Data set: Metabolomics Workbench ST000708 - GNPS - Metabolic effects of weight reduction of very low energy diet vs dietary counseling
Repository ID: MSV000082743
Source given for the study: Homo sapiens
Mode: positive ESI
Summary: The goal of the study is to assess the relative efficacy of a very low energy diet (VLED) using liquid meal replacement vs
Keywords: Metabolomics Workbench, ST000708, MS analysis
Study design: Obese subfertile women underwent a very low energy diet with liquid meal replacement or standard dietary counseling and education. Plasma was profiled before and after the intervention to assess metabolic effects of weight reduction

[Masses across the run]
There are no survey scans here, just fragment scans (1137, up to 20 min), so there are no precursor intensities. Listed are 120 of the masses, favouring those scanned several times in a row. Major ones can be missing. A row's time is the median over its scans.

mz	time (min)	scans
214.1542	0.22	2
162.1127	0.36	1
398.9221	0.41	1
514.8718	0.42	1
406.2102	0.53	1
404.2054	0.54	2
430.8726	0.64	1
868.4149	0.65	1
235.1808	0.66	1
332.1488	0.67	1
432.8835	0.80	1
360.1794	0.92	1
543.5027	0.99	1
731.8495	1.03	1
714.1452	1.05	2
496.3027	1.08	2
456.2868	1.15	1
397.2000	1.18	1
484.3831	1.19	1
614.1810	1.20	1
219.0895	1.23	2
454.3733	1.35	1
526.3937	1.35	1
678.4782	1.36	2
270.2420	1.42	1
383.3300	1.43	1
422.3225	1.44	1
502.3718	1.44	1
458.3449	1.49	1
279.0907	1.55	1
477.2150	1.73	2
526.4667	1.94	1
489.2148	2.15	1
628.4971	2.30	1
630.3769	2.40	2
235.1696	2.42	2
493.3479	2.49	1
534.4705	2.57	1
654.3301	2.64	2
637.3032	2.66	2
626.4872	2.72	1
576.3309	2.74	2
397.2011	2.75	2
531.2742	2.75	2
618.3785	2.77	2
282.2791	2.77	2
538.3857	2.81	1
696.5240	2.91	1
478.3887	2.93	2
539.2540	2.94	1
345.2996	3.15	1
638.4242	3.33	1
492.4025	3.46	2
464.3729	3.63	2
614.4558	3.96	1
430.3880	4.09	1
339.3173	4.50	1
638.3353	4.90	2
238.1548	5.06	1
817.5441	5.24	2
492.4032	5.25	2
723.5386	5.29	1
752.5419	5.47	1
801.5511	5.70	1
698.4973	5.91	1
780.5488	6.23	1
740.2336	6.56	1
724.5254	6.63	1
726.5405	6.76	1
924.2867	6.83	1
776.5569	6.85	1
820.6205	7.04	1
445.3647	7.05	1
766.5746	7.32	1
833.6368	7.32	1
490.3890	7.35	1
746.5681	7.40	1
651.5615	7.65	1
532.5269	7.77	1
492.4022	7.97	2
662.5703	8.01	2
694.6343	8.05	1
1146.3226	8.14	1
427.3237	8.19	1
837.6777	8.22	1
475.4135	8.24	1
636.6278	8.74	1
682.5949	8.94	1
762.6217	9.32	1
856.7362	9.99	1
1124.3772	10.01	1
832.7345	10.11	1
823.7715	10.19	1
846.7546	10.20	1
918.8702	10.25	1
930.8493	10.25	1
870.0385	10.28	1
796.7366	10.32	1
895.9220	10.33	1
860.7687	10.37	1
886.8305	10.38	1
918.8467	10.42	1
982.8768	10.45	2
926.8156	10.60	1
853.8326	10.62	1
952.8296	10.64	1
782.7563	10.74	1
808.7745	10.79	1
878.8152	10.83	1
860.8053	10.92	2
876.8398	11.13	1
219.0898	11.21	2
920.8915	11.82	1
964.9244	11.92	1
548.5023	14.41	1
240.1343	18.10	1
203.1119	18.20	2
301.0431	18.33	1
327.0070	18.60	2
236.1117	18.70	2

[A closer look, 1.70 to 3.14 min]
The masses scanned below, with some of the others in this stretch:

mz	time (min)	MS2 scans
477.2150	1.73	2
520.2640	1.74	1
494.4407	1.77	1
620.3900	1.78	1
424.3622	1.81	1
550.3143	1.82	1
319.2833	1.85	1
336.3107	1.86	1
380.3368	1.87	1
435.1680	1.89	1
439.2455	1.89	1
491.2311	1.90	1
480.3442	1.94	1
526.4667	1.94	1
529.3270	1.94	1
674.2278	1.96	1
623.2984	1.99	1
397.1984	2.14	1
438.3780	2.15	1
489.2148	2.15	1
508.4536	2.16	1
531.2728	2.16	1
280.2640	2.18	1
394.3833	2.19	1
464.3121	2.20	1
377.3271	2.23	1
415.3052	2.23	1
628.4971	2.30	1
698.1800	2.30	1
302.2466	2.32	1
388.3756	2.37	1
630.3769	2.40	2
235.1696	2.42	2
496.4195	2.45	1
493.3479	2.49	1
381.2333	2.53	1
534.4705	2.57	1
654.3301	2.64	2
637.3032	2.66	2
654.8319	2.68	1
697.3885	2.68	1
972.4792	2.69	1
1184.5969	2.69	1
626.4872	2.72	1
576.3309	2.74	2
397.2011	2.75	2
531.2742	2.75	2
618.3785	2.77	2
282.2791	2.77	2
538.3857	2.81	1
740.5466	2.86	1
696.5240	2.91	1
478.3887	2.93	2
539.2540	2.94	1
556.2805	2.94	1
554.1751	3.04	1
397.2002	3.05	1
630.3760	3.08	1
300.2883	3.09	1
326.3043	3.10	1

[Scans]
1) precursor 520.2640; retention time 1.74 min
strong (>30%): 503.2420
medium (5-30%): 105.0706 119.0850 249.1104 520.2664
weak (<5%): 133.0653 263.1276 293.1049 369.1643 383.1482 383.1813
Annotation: Ion formula probably C31H38NO6+. (p = 0.58).
Assigned peaks: 105.0706 C8H9+; 119.0850 C9H11+; 249.1104 C14H17O4+; 263.1276 C15H19O4+; 503.2420 C31H35O6+ loss of NH3; 520.2664 C31H38NO6+ precursor

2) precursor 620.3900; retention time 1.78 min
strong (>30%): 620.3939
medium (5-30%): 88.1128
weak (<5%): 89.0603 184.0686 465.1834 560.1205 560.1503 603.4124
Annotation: Ion formula probably C31H59NO9P+.

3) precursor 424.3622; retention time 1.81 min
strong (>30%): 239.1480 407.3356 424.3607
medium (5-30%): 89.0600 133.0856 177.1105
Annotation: [M+NH4]+ of C22H46O6; probably Laureth-5, CCCCCCCCCCCCOCCOCCOCCOCCOCCO or a near isomer. (p = 0.78). Likely class: Organooxygen compounds.
Assigned peaks: 239.1480 C10H23O6+; 407.3356 C22H47O6+ loss of NH3; 424.3607 C22H50NO6+ precursor

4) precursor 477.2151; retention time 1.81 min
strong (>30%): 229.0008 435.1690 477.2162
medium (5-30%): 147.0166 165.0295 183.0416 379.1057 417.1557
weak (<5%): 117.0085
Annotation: Ion formula probably C22H39O7P2+. (p = 0.74). Likely class: Benzene and substituted derivatives.
Assigned peaks: 229.0008 C5H11O6P2+; 379.1057 C15H25O7P2+ loss of C7H14; 435.1690 C19H33O7P2+ loss of C3H6; 477.2162 C22H39O7P2+ precursor

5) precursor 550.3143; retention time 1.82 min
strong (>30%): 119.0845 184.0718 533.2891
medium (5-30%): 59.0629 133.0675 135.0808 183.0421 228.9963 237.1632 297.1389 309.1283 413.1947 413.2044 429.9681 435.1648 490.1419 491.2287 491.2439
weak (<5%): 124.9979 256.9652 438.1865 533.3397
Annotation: Losses from the precursor: NH3 to 533.2891. Low-mass fragments fit 135.0808 C9H11O+, 119.0845 C9H11+. Formula candidates: C26H49NO9P+ 0.36. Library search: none.

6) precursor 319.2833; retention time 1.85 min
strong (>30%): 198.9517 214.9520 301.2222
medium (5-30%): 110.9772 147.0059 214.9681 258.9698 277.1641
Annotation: Ion formula probably C18H39O4+. This ion alone may not settle the call.

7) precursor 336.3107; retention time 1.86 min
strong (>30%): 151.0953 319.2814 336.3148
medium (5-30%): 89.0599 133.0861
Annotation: Tentatively Triethylene Glycol Monododecyl Ether, CCCCCCCCCCCCOCCOCCOCCO or a related isomer (C18H38O4, [M+NH4]+). (p = 0.64). Likely class: Organooxygen compounds. A better scan would help confirm this.
Assigned peaks: 151.0953 C6H15O4+

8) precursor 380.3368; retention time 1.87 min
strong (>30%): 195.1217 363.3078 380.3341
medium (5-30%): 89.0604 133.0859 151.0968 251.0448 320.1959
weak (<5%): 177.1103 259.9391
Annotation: [M+NH4]+ of C20H42O5; probably 3,6,9,12-Tetraoxatetracosan-1-ol, CCCCCCCCCCCCOCCOCCOCCOCCO or a near isomer. (p = 0.79). Likely class: Organooxygen compounds.
Assigned peaks: 151.0968 C6H15O4+; 195.1217 C8H19O5+; 363.3078 C20H43O5+ loss of NH3; 380.3341 C20H46NO5+ precursor

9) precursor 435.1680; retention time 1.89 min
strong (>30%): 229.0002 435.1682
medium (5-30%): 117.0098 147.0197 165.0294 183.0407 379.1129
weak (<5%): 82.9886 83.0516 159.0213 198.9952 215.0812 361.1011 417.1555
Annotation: Ion formula probably C19H33O7P2+. A better scan would help confirm this.

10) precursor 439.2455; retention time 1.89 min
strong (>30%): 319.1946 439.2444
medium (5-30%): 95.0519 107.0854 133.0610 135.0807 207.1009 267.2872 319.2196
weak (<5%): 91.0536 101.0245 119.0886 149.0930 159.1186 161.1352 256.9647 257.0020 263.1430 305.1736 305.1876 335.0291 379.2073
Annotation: Low-mass fragments fit 135.0807 C9H11O+, 107.0854 C8H11+. Formula: undetermined. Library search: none.

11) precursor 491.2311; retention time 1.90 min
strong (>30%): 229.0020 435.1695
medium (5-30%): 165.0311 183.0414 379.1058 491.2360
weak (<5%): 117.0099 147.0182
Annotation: Ion formula probably C23H41O7P2+. (p = 0.59). Likely class: Benzene and substituted derivatives.
Assigned peaks: 165.0311 C5H10O4P+; 229.0020 C5H11O6P2+; 379.1058 C15H25O7P2+; 435.1695 C19H33O7P2+ loss of C4H8; 491.2360 C23H41O7P2+ precursor

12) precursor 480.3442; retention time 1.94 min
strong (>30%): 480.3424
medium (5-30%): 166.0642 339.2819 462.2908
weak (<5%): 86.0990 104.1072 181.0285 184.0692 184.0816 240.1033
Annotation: Composition C24H51NO6P+; not identified further.

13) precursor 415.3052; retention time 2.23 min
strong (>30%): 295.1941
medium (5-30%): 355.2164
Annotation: Formula candidates: C24H39N4O2+ 0.15. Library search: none.

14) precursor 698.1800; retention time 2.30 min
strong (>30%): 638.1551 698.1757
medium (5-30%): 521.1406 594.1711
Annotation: Formula candidates: C44H28NO8+ 0.12. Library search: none.

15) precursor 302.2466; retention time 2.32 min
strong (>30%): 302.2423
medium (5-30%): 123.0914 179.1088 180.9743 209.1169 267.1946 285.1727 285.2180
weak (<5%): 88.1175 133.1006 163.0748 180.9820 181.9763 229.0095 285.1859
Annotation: Low-mass fragments fit 133.1006 C10H13+. Formula: undetermined. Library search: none.

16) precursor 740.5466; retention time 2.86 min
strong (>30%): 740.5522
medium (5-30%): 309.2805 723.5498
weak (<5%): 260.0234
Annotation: Ion formula probably C38H78NO12+. A better scan would help confirm this.

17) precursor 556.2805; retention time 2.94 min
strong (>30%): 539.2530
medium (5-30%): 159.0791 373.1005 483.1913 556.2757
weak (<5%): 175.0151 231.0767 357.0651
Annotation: Losses from the precursor: NH3 to 539.2530. Formula candidates: C30H39FN3O6+ 0.15. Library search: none.

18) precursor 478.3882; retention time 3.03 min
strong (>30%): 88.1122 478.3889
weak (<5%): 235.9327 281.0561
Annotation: Ion formula probably C29H52NO4+. (p = 0.85).
Assigned peaks: 88.1122 C5H14N+; 478.3889 C29H52NO4+ precursor

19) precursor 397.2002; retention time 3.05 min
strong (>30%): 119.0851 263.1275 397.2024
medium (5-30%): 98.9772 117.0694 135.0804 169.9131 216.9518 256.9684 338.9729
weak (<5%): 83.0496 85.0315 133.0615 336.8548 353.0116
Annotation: Formula candidates: C24H29O5+ 0.63. If right, neutral C24H28O5, [M+H]+. If C24H29O5+: fragment formulas: 263.1275 C15H19O4+, 135.0804 C9H11O+, 119.0851 C9H11+, 117.0694 C9H9+, 83.0496 C5H7O+. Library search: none.

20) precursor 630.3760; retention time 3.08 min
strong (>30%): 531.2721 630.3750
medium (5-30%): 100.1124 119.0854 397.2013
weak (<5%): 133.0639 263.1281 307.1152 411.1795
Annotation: Low-mass fragments fit 119.0854 C9H11+, 100.1124 C6H14N+. Formula candidates: C32H57NO9P+ 0.37. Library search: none.

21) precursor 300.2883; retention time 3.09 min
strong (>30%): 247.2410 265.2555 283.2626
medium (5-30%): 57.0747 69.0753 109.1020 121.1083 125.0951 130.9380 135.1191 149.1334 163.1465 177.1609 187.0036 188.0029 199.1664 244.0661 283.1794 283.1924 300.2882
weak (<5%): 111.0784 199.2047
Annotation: Ion formula probably C18H38NO2+. A better scan would help confirm this. (p = 0.86).
Assigned peaks: 125.0951 C8H13O+; 199.2047 C13H27O+; 247.2410 C18H31+ loss of 2 H2O + NH3; 283.2626 C18H35O2+ loss of NH3; 300.2882 C18H38NO2+ precursor
Structure candidates for C18H37NO2 [M+H]+, most likely first: 0.06 18-aminooctadecanoic acid, NCCCCCCCCCCCCCCCCCC(=O)O; 0.94 none of these

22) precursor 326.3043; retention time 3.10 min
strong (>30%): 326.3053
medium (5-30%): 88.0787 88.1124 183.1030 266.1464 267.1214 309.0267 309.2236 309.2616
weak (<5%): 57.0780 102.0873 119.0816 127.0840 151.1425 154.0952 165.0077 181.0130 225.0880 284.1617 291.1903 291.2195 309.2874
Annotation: Ion formula probably C20H40NO2+.

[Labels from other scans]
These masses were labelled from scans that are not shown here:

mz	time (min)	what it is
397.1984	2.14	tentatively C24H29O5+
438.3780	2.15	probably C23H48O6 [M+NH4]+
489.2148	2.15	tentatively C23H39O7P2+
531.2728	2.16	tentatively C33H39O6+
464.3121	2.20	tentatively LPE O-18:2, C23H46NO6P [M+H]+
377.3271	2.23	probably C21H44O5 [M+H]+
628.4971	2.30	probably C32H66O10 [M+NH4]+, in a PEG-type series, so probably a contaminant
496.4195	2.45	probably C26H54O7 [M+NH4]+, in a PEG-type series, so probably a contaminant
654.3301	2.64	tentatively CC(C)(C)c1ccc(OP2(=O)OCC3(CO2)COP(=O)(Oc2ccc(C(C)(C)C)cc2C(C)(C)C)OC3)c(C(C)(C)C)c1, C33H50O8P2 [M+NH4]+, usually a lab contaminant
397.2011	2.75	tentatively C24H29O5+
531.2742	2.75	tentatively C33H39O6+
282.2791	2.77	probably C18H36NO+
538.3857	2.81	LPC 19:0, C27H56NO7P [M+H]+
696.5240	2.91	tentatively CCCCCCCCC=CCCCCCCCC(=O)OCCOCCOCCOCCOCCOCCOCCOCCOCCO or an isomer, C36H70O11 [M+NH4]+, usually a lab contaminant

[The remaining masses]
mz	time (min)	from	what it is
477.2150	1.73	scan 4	tentatively C22H39O7P2+
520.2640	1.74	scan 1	tentatively C31H38NO6+
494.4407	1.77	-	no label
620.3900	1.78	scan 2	tentatively C31H59NO9P+
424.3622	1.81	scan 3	likely Laureth-5 or an isomer, C22H46O6 [M+NH4]+, usually a lab contaminant
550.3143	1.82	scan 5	no label
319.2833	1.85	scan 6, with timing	probably [M+H]+ of the molecule that gives 336.3107 (tentatively Triethylene Glycol Monododecyl Ether or an isomer), usually a lab contaminant
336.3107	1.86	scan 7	tentatively Triethylene Glycol Monododecyl Ether or an isomer, C18H38O4 [M+NH4]+, usually a lab contaminant
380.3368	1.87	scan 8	likely 3,6,9,12-Tetraoxatetracosan-1-ol or an isomer, C20H42O5 [M+NH4]+, usually a lab contaminant
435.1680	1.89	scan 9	tentatively C19H33O7P2+
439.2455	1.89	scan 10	no label
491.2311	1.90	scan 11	tentatively C23H41O7P2+
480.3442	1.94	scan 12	probably C24H51NO6P+
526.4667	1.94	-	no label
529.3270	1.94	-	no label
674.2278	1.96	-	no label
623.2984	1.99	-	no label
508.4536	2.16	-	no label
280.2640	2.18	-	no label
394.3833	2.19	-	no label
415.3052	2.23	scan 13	no label
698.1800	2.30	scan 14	no label
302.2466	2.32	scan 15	no label
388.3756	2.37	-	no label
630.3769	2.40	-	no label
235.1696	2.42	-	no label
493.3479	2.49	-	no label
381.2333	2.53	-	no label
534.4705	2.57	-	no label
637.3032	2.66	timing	probably [M+H]+ of the molecule that gives 654.3301 (C33H50O8P2), usually a lab contaminant
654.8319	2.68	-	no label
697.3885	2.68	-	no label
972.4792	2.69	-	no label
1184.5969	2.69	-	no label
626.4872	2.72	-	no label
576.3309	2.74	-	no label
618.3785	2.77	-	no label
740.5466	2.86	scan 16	tentatively C38H78NO12+
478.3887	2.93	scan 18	tentatively C29H52NO4+
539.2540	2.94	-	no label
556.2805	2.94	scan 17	no label
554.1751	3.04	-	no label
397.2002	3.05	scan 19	no label
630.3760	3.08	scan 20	no label
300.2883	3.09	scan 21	tentatively C18H38NO2+
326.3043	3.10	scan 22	tentatively C20H40NO2+

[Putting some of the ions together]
- At 1.86 min, 2 masses probably come from one molecule, tentatively Triethylene Glycol Monododecyl Ether or an isomer (C18H38O4), usually a lab contaminant: 336.3107 [M+NH4]+ and 319.2833 [M+H]+.
- At 2.64 min, 2 masses probably come from one molecule, tentatively CC(C)(C)c1ccc(OP2(=O)OCC3(CO2)COP(=O)(Oc2ccc(C(C)(C)C)cc2C(C)(C)C)OC3)c(C(C)(C)C)c1 (C33H50O8P2), usually a lab contaminant: 654.3301 [M+NH4]+ and 637.3032 [M+H]+.